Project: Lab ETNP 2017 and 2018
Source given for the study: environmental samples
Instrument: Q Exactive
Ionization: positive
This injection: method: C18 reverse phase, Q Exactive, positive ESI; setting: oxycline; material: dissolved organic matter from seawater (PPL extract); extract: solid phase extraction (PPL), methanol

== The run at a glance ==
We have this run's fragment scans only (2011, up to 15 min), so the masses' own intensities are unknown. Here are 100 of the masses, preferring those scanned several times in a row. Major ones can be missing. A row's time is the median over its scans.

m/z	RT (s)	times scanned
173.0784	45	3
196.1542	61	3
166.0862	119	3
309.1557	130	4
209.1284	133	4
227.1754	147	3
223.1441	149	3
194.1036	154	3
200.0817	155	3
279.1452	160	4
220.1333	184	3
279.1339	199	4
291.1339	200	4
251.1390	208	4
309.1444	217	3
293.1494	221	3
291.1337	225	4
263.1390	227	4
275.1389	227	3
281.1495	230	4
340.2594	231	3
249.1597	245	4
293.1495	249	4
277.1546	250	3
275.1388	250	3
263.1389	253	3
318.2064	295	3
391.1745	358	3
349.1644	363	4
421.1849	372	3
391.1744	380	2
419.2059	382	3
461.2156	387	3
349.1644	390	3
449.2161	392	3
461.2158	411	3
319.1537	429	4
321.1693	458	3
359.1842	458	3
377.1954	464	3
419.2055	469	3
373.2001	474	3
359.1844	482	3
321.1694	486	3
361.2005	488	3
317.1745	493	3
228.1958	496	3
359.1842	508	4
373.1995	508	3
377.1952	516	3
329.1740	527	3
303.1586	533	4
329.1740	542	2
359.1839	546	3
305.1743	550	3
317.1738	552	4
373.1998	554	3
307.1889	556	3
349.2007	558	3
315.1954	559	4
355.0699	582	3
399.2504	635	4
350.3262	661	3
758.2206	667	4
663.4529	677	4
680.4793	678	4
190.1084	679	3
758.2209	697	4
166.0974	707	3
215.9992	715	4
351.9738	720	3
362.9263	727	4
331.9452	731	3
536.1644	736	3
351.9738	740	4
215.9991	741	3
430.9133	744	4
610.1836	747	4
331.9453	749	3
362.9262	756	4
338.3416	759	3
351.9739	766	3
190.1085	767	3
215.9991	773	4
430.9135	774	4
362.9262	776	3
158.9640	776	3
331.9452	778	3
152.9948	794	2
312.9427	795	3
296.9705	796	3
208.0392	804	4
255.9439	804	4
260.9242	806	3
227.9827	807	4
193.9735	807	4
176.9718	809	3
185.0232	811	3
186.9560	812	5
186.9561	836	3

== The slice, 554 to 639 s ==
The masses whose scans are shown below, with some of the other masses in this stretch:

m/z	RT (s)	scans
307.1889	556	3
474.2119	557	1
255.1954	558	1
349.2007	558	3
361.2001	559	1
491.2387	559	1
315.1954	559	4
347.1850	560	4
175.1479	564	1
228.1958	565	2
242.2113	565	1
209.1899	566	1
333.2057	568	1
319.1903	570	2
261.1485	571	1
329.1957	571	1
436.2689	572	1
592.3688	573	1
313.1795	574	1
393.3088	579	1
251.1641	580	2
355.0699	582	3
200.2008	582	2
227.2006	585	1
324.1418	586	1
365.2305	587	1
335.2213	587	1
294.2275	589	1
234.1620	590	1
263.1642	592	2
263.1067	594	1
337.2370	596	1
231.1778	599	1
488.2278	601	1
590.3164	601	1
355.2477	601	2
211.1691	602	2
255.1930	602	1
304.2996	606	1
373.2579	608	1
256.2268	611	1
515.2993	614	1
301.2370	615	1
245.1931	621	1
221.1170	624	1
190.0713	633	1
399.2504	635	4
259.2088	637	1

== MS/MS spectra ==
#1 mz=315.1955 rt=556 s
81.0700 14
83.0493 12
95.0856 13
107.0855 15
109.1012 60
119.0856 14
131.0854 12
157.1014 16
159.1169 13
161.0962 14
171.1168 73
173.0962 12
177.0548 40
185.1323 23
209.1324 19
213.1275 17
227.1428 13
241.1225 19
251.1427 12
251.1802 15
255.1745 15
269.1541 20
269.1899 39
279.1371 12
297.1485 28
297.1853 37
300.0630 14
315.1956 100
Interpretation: The ion is C20H27O3+. Estimated probability 1.00.
Peak assignments:
  81.0700: C6H9+
  83.0493: C5H7O+
  95.0856: C7H11+
  107.0855: C8H11+
  109.1012: C8H13+
  119.0856: C9H11+ loss of C11H16O3
  131.0854: C10H11+ loss of C10H16O3
  157.1014: C12H13+ loss of C8H14O3
  159.1169: C12H15+ loss of C8H12O3
  161.0962: C11H13O+ loss of C9H14O2
  171.1168: C13H15+ loss of C7H12O3
  173.0962: C12H13O+ loss of C8H14O2
  177.0548: C10H9O3+ loss of C10H18
  185.1323: C14H17+ loss of C6H10O3
  209.1324: C16H17+ loss of C4H10O3
  213.1275: C15H17O+ loss of C5H10O2
  227.1428: C16H19O+ loss of C4H8O2
  241.1225: C16H17O2+ loss of C4H10O
  251.1427: C18H19O+
  251.1802: C19H23+ loss of CH2O2 + H2O
  255.1745: C18H23O+ loss of C2H4O2
  269.1541: C18H21O2+ loss of C2H6O
  269.1899: C19H25O+ loss of CH2O2
  297.1853: C20H25O2+ loss of H2O
  315.1956: C20H27O3+ (precursor)

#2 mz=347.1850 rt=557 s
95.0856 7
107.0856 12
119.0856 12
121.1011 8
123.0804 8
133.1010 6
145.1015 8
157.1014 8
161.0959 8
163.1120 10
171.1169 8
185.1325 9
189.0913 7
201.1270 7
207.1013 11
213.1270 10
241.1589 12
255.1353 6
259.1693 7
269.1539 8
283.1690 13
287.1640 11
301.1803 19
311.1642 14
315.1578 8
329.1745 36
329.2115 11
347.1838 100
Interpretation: The ion is C20H27O5+. Estimated probability 0.99.
Peak assignments:
  95.0856: C7H11+
  107.0856: C8H11+
  119.0856: C9H11+
  121.1011: C9H13+
  123.0804: C8H11O+
  133.1010: C10H13+
  145.1015: C11H13+
  157.1014: C12H13+ loss of C8H14O5
  161.0959: C11H13O+ loss of C9H14O4
  163.1120: C11H15O+ loss of C9H12O4
  171.1169: C13H15+ loss of C7H12O5
  185.1325: C14H17+ loss of C6H10O5
  189.0913: C12H13O2+ loss of C8H14O3
  201.1270: C14H17O+ loss of C6H10O4
  207.1013: C12H15O3+ loss of C8H12O2
  213.1270: C15H17O+ loss of C5H10O4
  241.1589: C17H21O+ loss of C3H6O4
  259.1693: C17H23O2+ loss of C3H4O3
  269.1539: C18H21O2+ loss of C2H6O3
  283.1690: C19H23O2+ loss of CH2O2 + H2O
  287.1640: C18H23O3+ loss of C2H4O2
  301.1803: C19H25O3+ loss of CH2O2
  311.1642: C20H23O3+ loss of 2 H2O
  315.1578: C19H23O4+ loss of CH4O
  329.1745: C20H25O4+ loss of H2O
  347.1838: C20H27O5+ (precursor)

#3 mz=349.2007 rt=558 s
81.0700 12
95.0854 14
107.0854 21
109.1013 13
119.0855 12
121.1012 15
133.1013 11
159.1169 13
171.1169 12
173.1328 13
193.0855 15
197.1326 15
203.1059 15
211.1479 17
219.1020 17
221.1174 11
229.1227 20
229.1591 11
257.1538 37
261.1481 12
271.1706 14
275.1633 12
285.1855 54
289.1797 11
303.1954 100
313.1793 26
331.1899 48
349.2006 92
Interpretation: The ion is C20H29O5+. Estimated probability 1.00.
Peak assignments:
  81.0700: C6H9+
  95.0854: C7H11+
  107.0854: C8H11+
  109.1013: C8H13+
  119.0855: C9H11+
  121.1012: C9H13+
  133.1013: C10H13+
  159.1169: C12H15+ loss of C8H14O5
  171.1169: C13H15+ loss of C7H14O5
  173.1328: C13H17+ loss of C7H12O5
  193.0855: C11H13O3+ loss of C9H16O2
  197.1326: C15H17+ loss of C5H12O5
  203.1059: C13H15O2+ loss of C7H14O3
  211.1479: C16H19+ loss of C4H10O5
  219.1020: C13H15O3+ loss of C7H14O2
  221.1174: C13H17O3+ loss of C7H12O2
  229.1227: C15H17O2+ loss of C5H12O3
  229.1591: C16H21O+ loss of C4H8O4
  257.1538: C17H21O2+ loss of C3H8O3
  261.1481: C16H21O3+ loss of C4H8O2
  275.1633: C17H23O3+ loss of C3H6O2
  285.1855: C19H25O2+ loss of CH2O2 + H2O
  289.1797: C18H25O3+ loss of C2H4O2
  303.1954: C19H27O3+ loss of CH2O2
  313.1793: C20H25O3+ loss of 2 H2O
  331.1899: C20H27O4+ loss of H2O
  349.2006: C20H29O5+ (precursor)

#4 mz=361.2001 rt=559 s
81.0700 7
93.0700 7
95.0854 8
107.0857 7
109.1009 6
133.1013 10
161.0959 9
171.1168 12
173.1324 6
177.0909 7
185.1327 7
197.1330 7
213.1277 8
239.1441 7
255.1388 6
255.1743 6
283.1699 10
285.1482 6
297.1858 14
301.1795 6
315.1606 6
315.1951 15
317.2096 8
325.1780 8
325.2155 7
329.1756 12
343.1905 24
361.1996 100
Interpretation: The ion is C21H29O5+. Estimated probability 0.99.
Peak assignments:
  81.0700: C6H9+
  93.0700: C7H9+
  95.0854: C7H11+
  107.0857: C8H11+
  109.1009: C8H13+
  133.1013: C10H13+
  161.0959: C11H13O+
  171.1168: C13H15+ loss of C8H14O5
  173.1324: C13H17+ loss of C8H12O5
  177.0909: C11H13O2+ loss of C10H16O3
  185.1327: C14H17+ loss of C7H12O5
  197.1330: C15H17+ loss of C6H12O5
  213.1277: C15H17O+ loss of C6H12O4
  255.1388: C17H19O2+ loss of C4H10O3
  255.1743: C18H23O+ loss of C3H6O4
  283.1699: C19H23O2+ loss of C2H6O3
  285.1482: C18H21O3+ loss of C3H8O2
  297.1858: C20H25O2+ loss of CH2O2 + H2O
  301.1795: C19H25O3+ loss of C2H4O2
  315.1951: C20H27O3+ loss of CH2O2
  329.1756: C20H25O4+ loss of CH4O
  343.1905: C21H27O4+ loss of H2O
  361.1996: C21H29O5+ (precursor)

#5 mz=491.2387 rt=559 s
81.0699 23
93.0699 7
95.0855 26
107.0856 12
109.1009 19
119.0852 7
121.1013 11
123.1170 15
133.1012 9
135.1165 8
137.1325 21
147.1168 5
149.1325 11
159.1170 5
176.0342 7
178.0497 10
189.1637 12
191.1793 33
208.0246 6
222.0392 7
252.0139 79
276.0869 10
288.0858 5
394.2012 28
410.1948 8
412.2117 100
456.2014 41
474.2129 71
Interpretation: C25H35N2O8+; most likely C25H31NO8 as [M+NH4]+. No structure assigned. Estimated probability 0.96.
Peak assignments:
  81.0699: C6H9+
  93.0699: C7H9+
  95.0855: C7H11+
  107.0856: C8H11+
  109.1009: C8H13+
  119.0852: C9H11+
  121.1013: C9H13+
  123.1170: C9H15+
  133.1012: C10H13+
  135.1165: C10H15+
  137.1325: C10H17+
  147.1168: C11H15+
  149.1325: C11H17+
  159.1170: C12H15+
  176.0342: C9H6NO3+
  178.0497: C9H8NO3+
  189.1637: C14H21+
  191.1793: C14H23+
  208.0246: C9H6NO5+
  222.0392: C10H8NO5+
  252.0139: C10H6NO7+
  276.0869: C14H14NO5+
  288.0858: C15H14NO5+
  394.2012: C24H28NO4+
  410.1948: C24H28NO5+
  412.2117: C24H30NO5+ loss of CH5NO3
  456.2014: C25H30NO7+ loss of H2O + NH3
  474.2129: C25H32NO8+ loss of NH3

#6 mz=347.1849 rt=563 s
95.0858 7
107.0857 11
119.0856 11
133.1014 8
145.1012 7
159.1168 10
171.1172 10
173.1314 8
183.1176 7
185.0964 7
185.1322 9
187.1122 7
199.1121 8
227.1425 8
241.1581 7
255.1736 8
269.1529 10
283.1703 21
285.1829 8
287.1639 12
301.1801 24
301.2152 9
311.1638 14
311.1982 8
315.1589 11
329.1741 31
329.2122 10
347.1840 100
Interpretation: The ion is C20H27O5+. Estimated probability 1.00.
Peak assignments:
  95.0858: C7H11+
  107.0857: C8H11+
  119.0856: C9H11+
  133.1014: C10H13+
  145.1012: C11H13+
  159.1168: C12H15+ loss of C8H12O5
  171.1172: C13H15+ loss of C7H12O5
  183.1176: C14H15+ loss of C6H12O5
  185.0964: C13H13O+ loss of C7H14O4
  185.1322: C14H17+ loss of C6H10O5
  187.1122: C13H15O+ loss of C7H12O4
  199.1121: C14H15O+ loss of C6H12O4
  227.1425: C16H19O+ loss of C4H8O4
  241.1581: C17H21O+ loss of C3H6O4
  255.1736: C18H23O+ loss of C2H4O4
  269.1529: C18H21O2+ loss of C2H6O3
  283.1703: C19H23O2+ loss of CH2O2 + H2O
  287.1639: C18H23O3+ loss of C2H4O2
  301.1801: C19H25O3+ loss of CH2O2
  311.1638: C20H23O3+ loss of 2 H2O
  315.1589: C19H23O4+ loss of CH4O
  329.1741: C20H25O4+ loss of H2O
  347.1840: C20H27O5+ (precursor)

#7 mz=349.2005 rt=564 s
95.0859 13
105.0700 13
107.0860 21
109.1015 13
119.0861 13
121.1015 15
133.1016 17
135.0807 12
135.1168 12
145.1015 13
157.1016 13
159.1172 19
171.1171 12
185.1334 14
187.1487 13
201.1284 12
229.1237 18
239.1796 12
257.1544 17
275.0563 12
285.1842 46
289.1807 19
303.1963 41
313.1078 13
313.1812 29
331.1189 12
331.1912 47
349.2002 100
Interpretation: The ion is C20H29O5+. Estimated probability 1.00.
Peak assignments:
  95.0859: C7H11+
  105.0700: C8H9+
  107.0860: C8H11+
  109.1015: C8H13+
  119.0861: C9H11+
  121.1015: C9H13+
  133.1016: C10H13+
  135.0807: C9H11O+
  135.1168: C10H15+
  145.1015: C11H13+
  157.1016: C12H13+ loss of C8H16O5
  159.1172: C12H15+ loss of C8H14O5
  171.1171: C13H15+ loss of C7H14O5
  185.1334: C14H17+ loss of C6H12O5
  187.1487: C14H19+ loss of C6H10O5
  239.1796: C18H23+ loss of C2H6O5
  257.1544: C17H21O2+ loss of C3H8O3
  285.1842: C19H25O2+ loss of CH2O2 + H2O
  289.1807: C18H25O3+ loss of C2H4O2
  303.1963: C19H27O3+ loss of CH2O2
  331.1912: C20H27O4+ loss of H2O
  349.2002: C20H29O5+ (precursor)

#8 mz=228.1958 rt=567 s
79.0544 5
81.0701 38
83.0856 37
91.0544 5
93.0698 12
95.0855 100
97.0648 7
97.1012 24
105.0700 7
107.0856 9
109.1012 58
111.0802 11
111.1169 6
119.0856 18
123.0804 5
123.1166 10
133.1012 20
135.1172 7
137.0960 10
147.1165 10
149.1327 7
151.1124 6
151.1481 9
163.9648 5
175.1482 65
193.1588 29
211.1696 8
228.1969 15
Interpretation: The ion is C13H26NO2+. Estimated probability 1.00. Likely class: Fatty Acyls.
Peak assignments:
  79.0544: C6H7+
  81.0701: C6H9+ loss of C7H17NO2
  83.0856: C6H11+ loss of C7H15NO2
  91.0544: C7H7+
  93.0698: C7H9+
  95.0855: C7H11+ loss of C6H15NO2
  97.0648: C6H9O+ loss of C7H17NO
  97.1012: C7H13+ loss of C6H13NO2
  105.0700: C8H9+
  107.0856: C8H11+
  109.1012: C8H13+ loss of C5H13NO2
  111.0802: C7H11O+ loss of C6H15NO
  111.1169: C8H15+ loss of C5H11NO2
  119.0856: C9H11+
  123.0804: C8H11O+
  123.1166: C9H15+ loss of C4H11NO2
  133.1012: C10H13+
  135.1172: C10H15+
  147.1165: C11H15+
  149.1327: C11H17+
  151.1124: C10H15O+
  151.1481: C11H19+ loss of C2H7NO2
  175.1482: C13H19+ loss of 2 H2O + NH3
  193.1588: C13H21O+ loss of H2O + NH3
  211.1696: C13H23O2+ loss of NH3
  228.1969: C13H26NO2+ (precursor)

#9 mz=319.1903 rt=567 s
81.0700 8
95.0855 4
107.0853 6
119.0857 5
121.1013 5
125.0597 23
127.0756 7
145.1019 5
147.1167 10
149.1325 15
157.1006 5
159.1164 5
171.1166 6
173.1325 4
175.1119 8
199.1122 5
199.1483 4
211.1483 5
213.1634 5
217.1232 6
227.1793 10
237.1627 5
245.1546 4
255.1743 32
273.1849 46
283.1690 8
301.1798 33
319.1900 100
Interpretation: The ion is C19H27O4+. Estimated probability 1.00.
Peak assignments:
  81.0700: C6H9+
  95.0855: C7H11+
  107.0853: C8H11+
  119.0857: C9H11+
  121.1013: C9H13+ loss of C10H14O4
  125.0597: C7H9O2+ loss of C12H18O2
  127.0756: C7H11O2+ loss of C12H16O2
  145.1019: C11H13+ loss of C8H14O4
  147.1167: C11H15+ loss of C8H12O4
  149.1325: C11H17+ loss of C8H10O4
  157.1006: C12H13+ loss of C7H14O4
  159.1164: C12H15+ loss of C7H12O4
  171.1166: C13H15+ loss of C6H12O4
  173.1325: C13H17+ loss of C6H10O4
  175.1119: C12H15O+ loss of C7H12O3
  199.1122: C14H15O+ loss of C5H12O3
  199.1483: C15H19+ loss of C4H8O4
  211.1483: C16H19+ loss of C3H8O4
  213.1634: C16H21+ loss of C3H6O4
  217.1232: C14H17O2+ loss of C5H10O2
  227.1793: C17H23+ loss of C2H4O4
  245.1546: C16H21O2+ loss of C3H6O2
  255.1743: C18H23O+ loss of CH2O2 + H2O
  273.1849: C18H25O2+ loss of CH2O2
  283.1690: C19H23O2+ loss of 2 H2O
  301.1798: C19H25O3+ loss of H2O
  319.1900: C19H27O4+ (precursor)

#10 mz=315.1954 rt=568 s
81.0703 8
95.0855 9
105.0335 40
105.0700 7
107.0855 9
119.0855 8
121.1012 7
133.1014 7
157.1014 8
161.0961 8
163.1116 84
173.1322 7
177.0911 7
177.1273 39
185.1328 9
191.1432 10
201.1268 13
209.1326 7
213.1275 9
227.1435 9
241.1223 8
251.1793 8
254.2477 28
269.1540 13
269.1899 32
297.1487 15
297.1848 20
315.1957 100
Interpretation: The ion is C20H27O3+. Estimated probability 1.00.
Peak assignments:
  81.0703: C6H9+
  95.0855: C7H11+
  105.0335: C7H5O+
  105.0700: C8H9+
  107.0855: C8H11+
  119.0855: C9H11+ loss of C11H16O3
  121.1012: C9H13+ loss of C11H14O3
  133.1014: C10H13+ loss of C10H14O3
  157.1014: C12H13+ loss of C8H14O3
  161.0961: C11H13O+ loss of C9H14O2
  163.1116: C11H15O+ loss of C9H12O2
  173.1322: C13H17+ loss of C7H10O3
  177.0911: C11H13O2+ loss of C9H14O
  177.1273: C12H17O+ loss of C8H10O2
  185.1328: C14H17+ loss of C6H10O3
  191.1432: C13H19O+ loss of C7H8O2
  201.1268: C14H17O+ loss of C6H10O2
  209.1326: C16H17+ loss of C4H10O3
  213.1275: C15H17O+ loss of C5H10O2
  227.1435: C16H19O+ loss of C4H8O2
  241.1223: C16H17O2+ loss of C4H10O
  251.1793: C19H23+ loss of CH2O2 + H2O
  269.1540: C18H21O2+ loss of C2H6O
  269.1899: C19H25O+ loss of CH2O2
  297.1848: C20H25O2+ loss of H2O
  315.1957: C20H27O3+ (precursor)

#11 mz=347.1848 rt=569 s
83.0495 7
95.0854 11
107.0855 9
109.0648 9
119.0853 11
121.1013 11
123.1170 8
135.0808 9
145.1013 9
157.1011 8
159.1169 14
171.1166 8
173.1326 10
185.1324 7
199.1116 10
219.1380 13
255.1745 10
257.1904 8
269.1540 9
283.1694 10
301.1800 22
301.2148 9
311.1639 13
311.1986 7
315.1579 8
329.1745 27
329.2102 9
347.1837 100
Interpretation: The ion is C20H27O5+. Estimated probability 0.99.
Peak assignments:
  83.0495: C5H7O+
  95.0854: C7H11+
  107.0855: C8H11+
  109.0648: C7H9O+
  119.0853: C9H11+
  121.1013: C9H13+
  123.1170: C9H15+
  135.0808: C9H11O+
  145.1013: C11H13+
  157.1011: C12H13+ loss of C8H14O5
  159.1169: C12H15+ loss of C8H12O5
  171.1166: C13H15+ loss of C7H12O5
  173.1326: C13H17+ loss of C7H10O5
  185.1324: C14H17+ loss of C6H10O5
  199.1116: C14H15O+ loss of C6H12O4
  219.1380: C14H19O2+ loss of C6H8O3
  255.1745: C18H23O+ loss of C2H4O4
  257.1904: C18H25O+ loss of C2H2O4
  269.1540: C18H21O2+ loss of C2H6O3
  283.1694: C19H23O2+ loss of CH2O2 + H2O
  301.1800: C19H25O3+ loss of CH2O2
  311.1639: C20H23O3+ loss of 2 H2O
  315.1579: C19H23O4+ loss of CH4O
  329.1745: C20H25O4+ loss of H2O
  347.1837: C20H27O5+ (precursor)

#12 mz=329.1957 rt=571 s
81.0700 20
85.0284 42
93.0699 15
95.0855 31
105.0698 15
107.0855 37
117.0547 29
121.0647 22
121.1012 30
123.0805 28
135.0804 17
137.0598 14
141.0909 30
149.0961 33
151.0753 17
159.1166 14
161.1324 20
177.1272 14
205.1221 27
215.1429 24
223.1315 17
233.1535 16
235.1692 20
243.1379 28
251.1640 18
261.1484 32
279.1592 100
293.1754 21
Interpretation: C17H29O6+; most likely C17H28O6 as [M+H]+. No structure assigned. Estimated probability 0.90.
Peak assignments:
  81.0700: C6H9+
  85.0284: C4H5O2+
  93.0699: C7H9+
  95.0855: C7H11+
  105.0698: C8H9+
  107.0855: C8H11+
  117.0547: C5H9O3+
  121.0647: C8H9O+
  121.1012: C9H13+
  123.0805: C8H11O+
  135.0804: C9H11O+ loss of C8H18O5
  137.0598: C8H9O2+ loss of C9H20O4
  141.0909: C8H13O2+ loss of C9H16O4
  149.0961: C10H13O+ loss of C7H16O5
  151.0753: C9H11O2+ loss of C8H18O4
  159.1166: C12H15+
  161.1324: C12H17+ loss of C5H12O6
  177.1272: C12H17O+ loss of C5H12O5
  215.1429: C15H19O+
  233.1535: C15H21O2+
  235.1692: C15H23O2+ loss of C2H6O4
  243.1379: C16H19O2+
  251.1640: C15H23O3+ loss of C2H6O3
  261.1484: C16H21O3+
  279.1592: C16H23O4+
  293.1754: C17H25O4+ loss of 2 H2O

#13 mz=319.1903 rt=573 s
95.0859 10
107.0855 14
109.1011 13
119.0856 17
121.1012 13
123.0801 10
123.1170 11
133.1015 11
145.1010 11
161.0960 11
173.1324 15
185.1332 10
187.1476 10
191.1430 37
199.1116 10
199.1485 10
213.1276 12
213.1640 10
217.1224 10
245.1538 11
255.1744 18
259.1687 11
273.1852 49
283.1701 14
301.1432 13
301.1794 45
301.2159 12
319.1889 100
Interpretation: The ion is C19H27O4+. Estimated probability 1.00.
Peak assignments:
  95.0859: C7H11+
  107.0855: C8H11+
  109.1011: C8H13+
  119.0856: C9H11+
  121.1012: C9H13+ loss of C10H14O4
  123.0801: C8H11O+ loss of C11H16O3
  123.1170: C9H15+ loss of C10H12O4
  133.1015: C10H13+ loss of C9H14O4
  145.1010: C11H13+ loss of C8H14O4
  161.0960: C11H13O+ loss of C8H14O3
  173.1324: C13H17+ loss of C6H10O4
  185.1332: C14H17+ loss of C5H10O4
  187.1476: C14H19+ loss of C5H8O4
  191.1430: C13H19O+ loss of C6H8O3
  199.1116: C14H15O+ loss of C5H12O3
  199.1485: C15H19+ loss of C4H8O4
  213.1276: C15H17O+ loss of C4H10O3
  213.1640: C16H21+ loss of C3H6O4
  217.1224: C14H17O2+ loss of C5H10O2
  245.1538: C16H21O2+ loss of C3H6O2
  255.1744: C18H23O+ loss of CH2O2 + H2O
  259.1687: C17H23O2+ loss of C2H4O2
  273.1852: C18H25O2+ loss of CH2O2
  283.1701: C19H23O2+ loss of 2 H2O
  301.1794: C19H25O3+ loss of H2O
  319.1889: C19H27O4+ (precursor)

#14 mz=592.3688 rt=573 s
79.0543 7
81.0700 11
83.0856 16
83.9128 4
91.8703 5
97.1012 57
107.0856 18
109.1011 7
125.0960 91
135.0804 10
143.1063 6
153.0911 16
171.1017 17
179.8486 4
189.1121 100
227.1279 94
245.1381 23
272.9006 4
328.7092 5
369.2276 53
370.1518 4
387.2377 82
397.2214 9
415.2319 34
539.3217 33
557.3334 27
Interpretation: C29H54NO11+; most likely C29H50O11 as [M+NH4]+. No structure assigned. Estimated probability 0.99.
Peak assignments:
  79.0543: C6H7+
  81.0700: C6H9+
  83.0856: C6H11+
  97.1012: C7H13+
  107.0856: C8H11+
  109.1011: C8H13+
  125.0960: C8H13O+
  135.0804: C9H11O+
  143.1063: C8H15O2+
  153.0911: C9H13O2+
  171.1017: C9H15O3+
  189.1121: C9H17O4+
  227.1279: C12H19O4+
  245.1381: C12H21O5+
  369.2276: C20H33O6+
  387.2377: C20H35O7+
  415.2319: C21H35O8+ loss of C8H19NO3
  539.3217: C29H47O9+ loss of 2 H2O + NH3
  557.3334: C29H49O10+ loss of H2O + NH3

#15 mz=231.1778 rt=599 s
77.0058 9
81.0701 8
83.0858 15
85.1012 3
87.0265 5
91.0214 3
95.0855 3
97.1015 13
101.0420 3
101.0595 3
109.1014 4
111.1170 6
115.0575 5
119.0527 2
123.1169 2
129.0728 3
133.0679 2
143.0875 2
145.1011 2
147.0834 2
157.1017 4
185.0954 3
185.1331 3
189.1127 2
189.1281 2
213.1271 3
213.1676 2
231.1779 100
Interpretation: C13H27OS+; most likely C13H26OS as [M+H]+. No structure assigned. Estimated probability 0.95.
Peak assignments:
  77.0058: C2H5OS+ loss of C11H22
  81.0701: C6H9+
  83.0858: C6H11+ loss of C7H16OS
  85.1012: C6H13+ loss of C7H14OS
  87.0265: C4H7S+ loss of C9H20O
  91.0214: C3H7OS+ loss of C10H20
  95.0855: C7H11+
  97.1015: C7H13+ loss of C6H14OS
  101.0420: C5H9S+ loss of C8H18O
  109.1014: C8H13+
  111.1170: C8H15+ loss of C5H12OS
  115.0575: C6H11S+ loss of C7H16O
  119.0527: C5H11OS+ loss of C8H16
  123.1169: C9H15+
  129.0728: C7H13S+ loss of C6H14O
  133.0679: C6H13OS+ loss of C7H14
  147.0834: C7H15OS+ loss of C6H12
  213.1676: C13H25S+ loss of H2O
  231.1779: C13H27OS+ (precursor)

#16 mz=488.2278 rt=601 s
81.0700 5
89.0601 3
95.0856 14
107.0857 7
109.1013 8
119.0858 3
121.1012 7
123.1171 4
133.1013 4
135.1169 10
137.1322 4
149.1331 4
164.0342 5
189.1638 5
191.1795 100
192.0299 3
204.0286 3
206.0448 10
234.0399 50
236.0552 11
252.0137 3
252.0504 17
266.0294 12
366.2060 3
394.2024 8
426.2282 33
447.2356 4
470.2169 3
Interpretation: The ion is C26H34NO8+. Estimated probability 0.97.
Peak assignments:
  81.0700: C6H9+
  95.0856: C7H11+
  107.0857: C8H11+
  109.1013: C8H13+
  121.1012: C9H13+
  123.1171: C9H15+
  135.1169: C10H15+
  149.1331: C11H17+
  164.0342: C8H6NO3+
  189.1638: C14H21+
  191.1795: C14H23+
  206.0448: C10H8NO4+
  234.0399: C11H8NO5+
  236.0552: C11H10NO5+
  252.0504: C11H10NO6+
  266.0294: C11H8NO7+
  394.2024: C24H28NO4+ loss of C2H6O4
  426.2282: C25H32NO5+ loss of CH2O3

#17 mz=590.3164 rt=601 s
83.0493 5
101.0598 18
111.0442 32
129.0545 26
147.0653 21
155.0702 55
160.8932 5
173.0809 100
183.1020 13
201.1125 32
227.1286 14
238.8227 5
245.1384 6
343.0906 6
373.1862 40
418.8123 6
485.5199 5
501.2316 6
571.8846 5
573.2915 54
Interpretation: C28H48NO12+; most likely C28H44O12 as [M+NH4]+. No structure assigned. Estimated probability 0.98.
Peak assignments:
  83.0493: C5H7O+
  101.0598: C5H9O2+
  111.0442: C6H7O2+
  129.0545: C6H9O3+
  147.0653: C6H11O4+
  155.0702: C8H11O3+
  173.0809: C8H13O4+
  183.1020: C10H15O3+
  201.1125: C10H17O4+
  227.1286: C12H19O4+
  245.1384: C12H21O5+
  373.1862: C18H29O8+
  501.2316: C24H37O11+ loss of C4H11NO
  573.2915: C28H45O12+ loss of NH3

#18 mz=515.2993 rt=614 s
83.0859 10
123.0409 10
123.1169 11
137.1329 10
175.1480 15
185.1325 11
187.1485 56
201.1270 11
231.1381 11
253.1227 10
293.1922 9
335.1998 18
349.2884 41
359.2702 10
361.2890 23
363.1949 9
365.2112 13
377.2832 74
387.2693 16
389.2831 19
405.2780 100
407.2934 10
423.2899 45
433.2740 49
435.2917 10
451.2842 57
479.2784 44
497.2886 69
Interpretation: Precursor ion composition C30H43O7+; no structure assigned.
Peak assignments:
  83.0859: C6H11+
  123.1169: C9H15+
  137.1329: C10H17+
  175.1480: C13H19+
  185.1325: C14H17+
  187.1485: C14H19+
  201.1270: C14H17O+
  231.1381: C15H19O2+
  253.1227: C17H17O2+
  335.1998: C23H27O2+ loss of C7H16O5
  349.2884: C26H37+ loss of C4H6O7
  361.2890: C27H37+ loss of C3H6O7
  365.2112: C24H29O3+ loss of C6H14O4
  377.2832: C27H37O+ loss of C3H6O6
  387.2693: C28H35O+
  389.2831: C28H37O+ loss of C2H6O6
  405.2780: C28H37O2+ loss of C2H6O5
  407.2934: C28H39O2+ loss of C2H4O5
  423.2899: C28H39O3+ loss of C2H4O4
  433.2740: C29H37O3+
  451.2842: C29H39O4+ loss of CH2O2 + H2O
  479.2784: C30H39O5+ loss of 2 H2O
  497.2886: C30H41O6+ loss of H2O

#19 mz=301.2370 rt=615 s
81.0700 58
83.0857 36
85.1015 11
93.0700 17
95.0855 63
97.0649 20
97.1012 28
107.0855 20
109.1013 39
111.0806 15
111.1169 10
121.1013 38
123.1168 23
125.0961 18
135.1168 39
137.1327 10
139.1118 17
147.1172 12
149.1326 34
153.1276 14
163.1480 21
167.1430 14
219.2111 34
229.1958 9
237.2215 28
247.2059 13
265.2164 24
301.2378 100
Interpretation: C17H33O4+; most likely C17H32O4 as [M+H]+. No structure assigned. Estimated probability 0.97. Likely class: Fatty Acyls.
Structure candidates for C17H32O4 [M+H]+, most likely first:
  Heptadecanedioic acid, O=C(O)CCCCCCCCCCCCCCCC(=O)O (46%)
  something else (54%)
Peak assignments:
  81.0700: C6H9+
  83.0857: C6H11+
  85.1015: C6H13+
  93.0700: C7H9+
  95.0855: C7H11+
  97.0649: C6H9O+
  97.1012: C7H13+
  107.0855: C8H11+
  109.1013: C8H13+ loss of C9H20O4
  111.0806: C7H11O+ loss of C10H22O3
  111.1169: C8H15+ loss of C9H18O4
  121.1013: C9H13+
  123.1168: C9H15+ loss of C8H18O4
  125.0961: C8H13O+ loss of C9H20O3
  135.1168: C10H15+
  137.1327: C10H17+ loss of C7H16O4
  139.1118: C9H15O+ loss of C8H18O3
  147.1172: C11H15+
  149.1326: C11H17+
  153.1276: C10H17O+ loss of C7H16O3
  163.1480: C12H19+
  167.1430: C11H19O+ loss of C6H14O3
  219.2111: C16H27+
  229.1958: C17H25+
  237.2215: C16H29O+ loss of CH2O2 + H2O
  247.2059: C17H27O+ loss of 3 H2O
  265.2164: C17H29O2+ loss of 2 H2O
  301.2378: C17H33O4+ (precursor)

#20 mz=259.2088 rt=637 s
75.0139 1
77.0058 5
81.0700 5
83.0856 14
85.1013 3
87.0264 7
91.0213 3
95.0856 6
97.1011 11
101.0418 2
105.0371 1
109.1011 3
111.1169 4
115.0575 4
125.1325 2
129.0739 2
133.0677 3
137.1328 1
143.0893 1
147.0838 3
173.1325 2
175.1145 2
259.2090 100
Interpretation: C15H31OS+; most likely C15H30OS as [M+H]+. No structure assigned. Estimated probability 0.90.
Peak assignments:
  77.0058: C2H5OS+ loss of C13H26
  81.0700: C6H9+
  83.0856: C6H11+ loss of C9H20OS
  85.1013: C6H13+ loss of C9H18OS
  87.0264: C4H7S+ loss of C11H24O
  91.0213: C3H7OS+ loss of C12H24
  95.0856: C7H11+
  97.1011: C7H13+ loss of C8H18OS
  101.0418: C5H9S+ loss of C10H22O
  105.0371: C4H9OS+ loss of C11H22
  109.1011: C8H13+
  111.1169: C8H15+ loss of C7H16OS
  115.0575: C6H11S+ loss of C9H20O
  125.1325: C9H17+ loss of C6H14OS
  129.0739: C7H13S+ loss of C8H18O
  133.0677: C6H13OS+ loss of C9H18
  137.1328: C10H17+
  143.0893: C8H15S+ loss of C7H16O
  147.0838: C7H15OS+ loss of C8H16
  175.1145: C9H19OS+ loss of C6H12
  259.2090: C15H31OS+ (precursor)

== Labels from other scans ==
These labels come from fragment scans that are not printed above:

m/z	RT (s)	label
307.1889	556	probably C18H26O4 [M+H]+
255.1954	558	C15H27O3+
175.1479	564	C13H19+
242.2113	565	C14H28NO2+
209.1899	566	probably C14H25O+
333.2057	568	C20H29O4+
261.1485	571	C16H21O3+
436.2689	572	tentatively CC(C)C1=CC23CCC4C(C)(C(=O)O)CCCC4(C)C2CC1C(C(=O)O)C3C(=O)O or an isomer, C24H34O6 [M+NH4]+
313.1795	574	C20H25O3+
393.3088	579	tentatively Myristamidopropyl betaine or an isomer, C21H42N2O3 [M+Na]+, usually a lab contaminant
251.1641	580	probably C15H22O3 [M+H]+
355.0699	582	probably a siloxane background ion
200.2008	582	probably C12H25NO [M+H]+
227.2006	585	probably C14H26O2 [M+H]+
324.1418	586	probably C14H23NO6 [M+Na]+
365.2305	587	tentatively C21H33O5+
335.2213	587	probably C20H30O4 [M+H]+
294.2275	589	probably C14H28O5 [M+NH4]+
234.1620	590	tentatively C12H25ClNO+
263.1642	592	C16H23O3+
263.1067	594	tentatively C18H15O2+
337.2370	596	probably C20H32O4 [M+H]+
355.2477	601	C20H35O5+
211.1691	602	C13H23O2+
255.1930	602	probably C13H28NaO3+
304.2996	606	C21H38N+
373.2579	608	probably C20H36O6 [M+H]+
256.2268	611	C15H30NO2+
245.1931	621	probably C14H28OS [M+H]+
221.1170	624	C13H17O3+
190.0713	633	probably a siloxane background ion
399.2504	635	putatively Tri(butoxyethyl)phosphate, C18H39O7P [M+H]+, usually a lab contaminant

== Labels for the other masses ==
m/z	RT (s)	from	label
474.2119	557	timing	probably [M+H]+ of the molecule that gives 491.2387 (C25H31NO8)
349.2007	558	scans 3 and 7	C20H29O5+
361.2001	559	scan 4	C21H29O5+
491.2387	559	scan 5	probably C25H31NO8 [M+NH4]+
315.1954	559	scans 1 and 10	C20H27O3+
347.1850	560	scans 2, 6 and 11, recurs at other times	C20H27O5+ (perhaps background, or a peak's tail)
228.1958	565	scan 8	C13H26NO2+
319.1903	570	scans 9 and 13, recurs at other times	C19H27O4+ (perhaps background, or a peak's tail)
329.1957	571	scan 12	probably C17H28O6 [M+H]+
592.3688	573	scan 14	probably C29H50O11 [M+NH4]+
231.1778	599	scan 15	probably C13H26OS [M+H]+
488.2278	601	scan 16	C26H34NO8+
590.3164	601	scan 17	probably C28H44O12 [M+NH4]+
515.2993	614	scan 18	C30H43O7+
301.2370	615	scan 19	probably C17H32O4 [M+H]+
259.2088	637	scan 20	probably C15H30OS [M+H]+

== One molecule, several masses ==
- At 559 s, 2 masses probably come from one molecule, C25H31NO8: 491.2387 [M+NH4]+ and 474.2119 [M+H]+.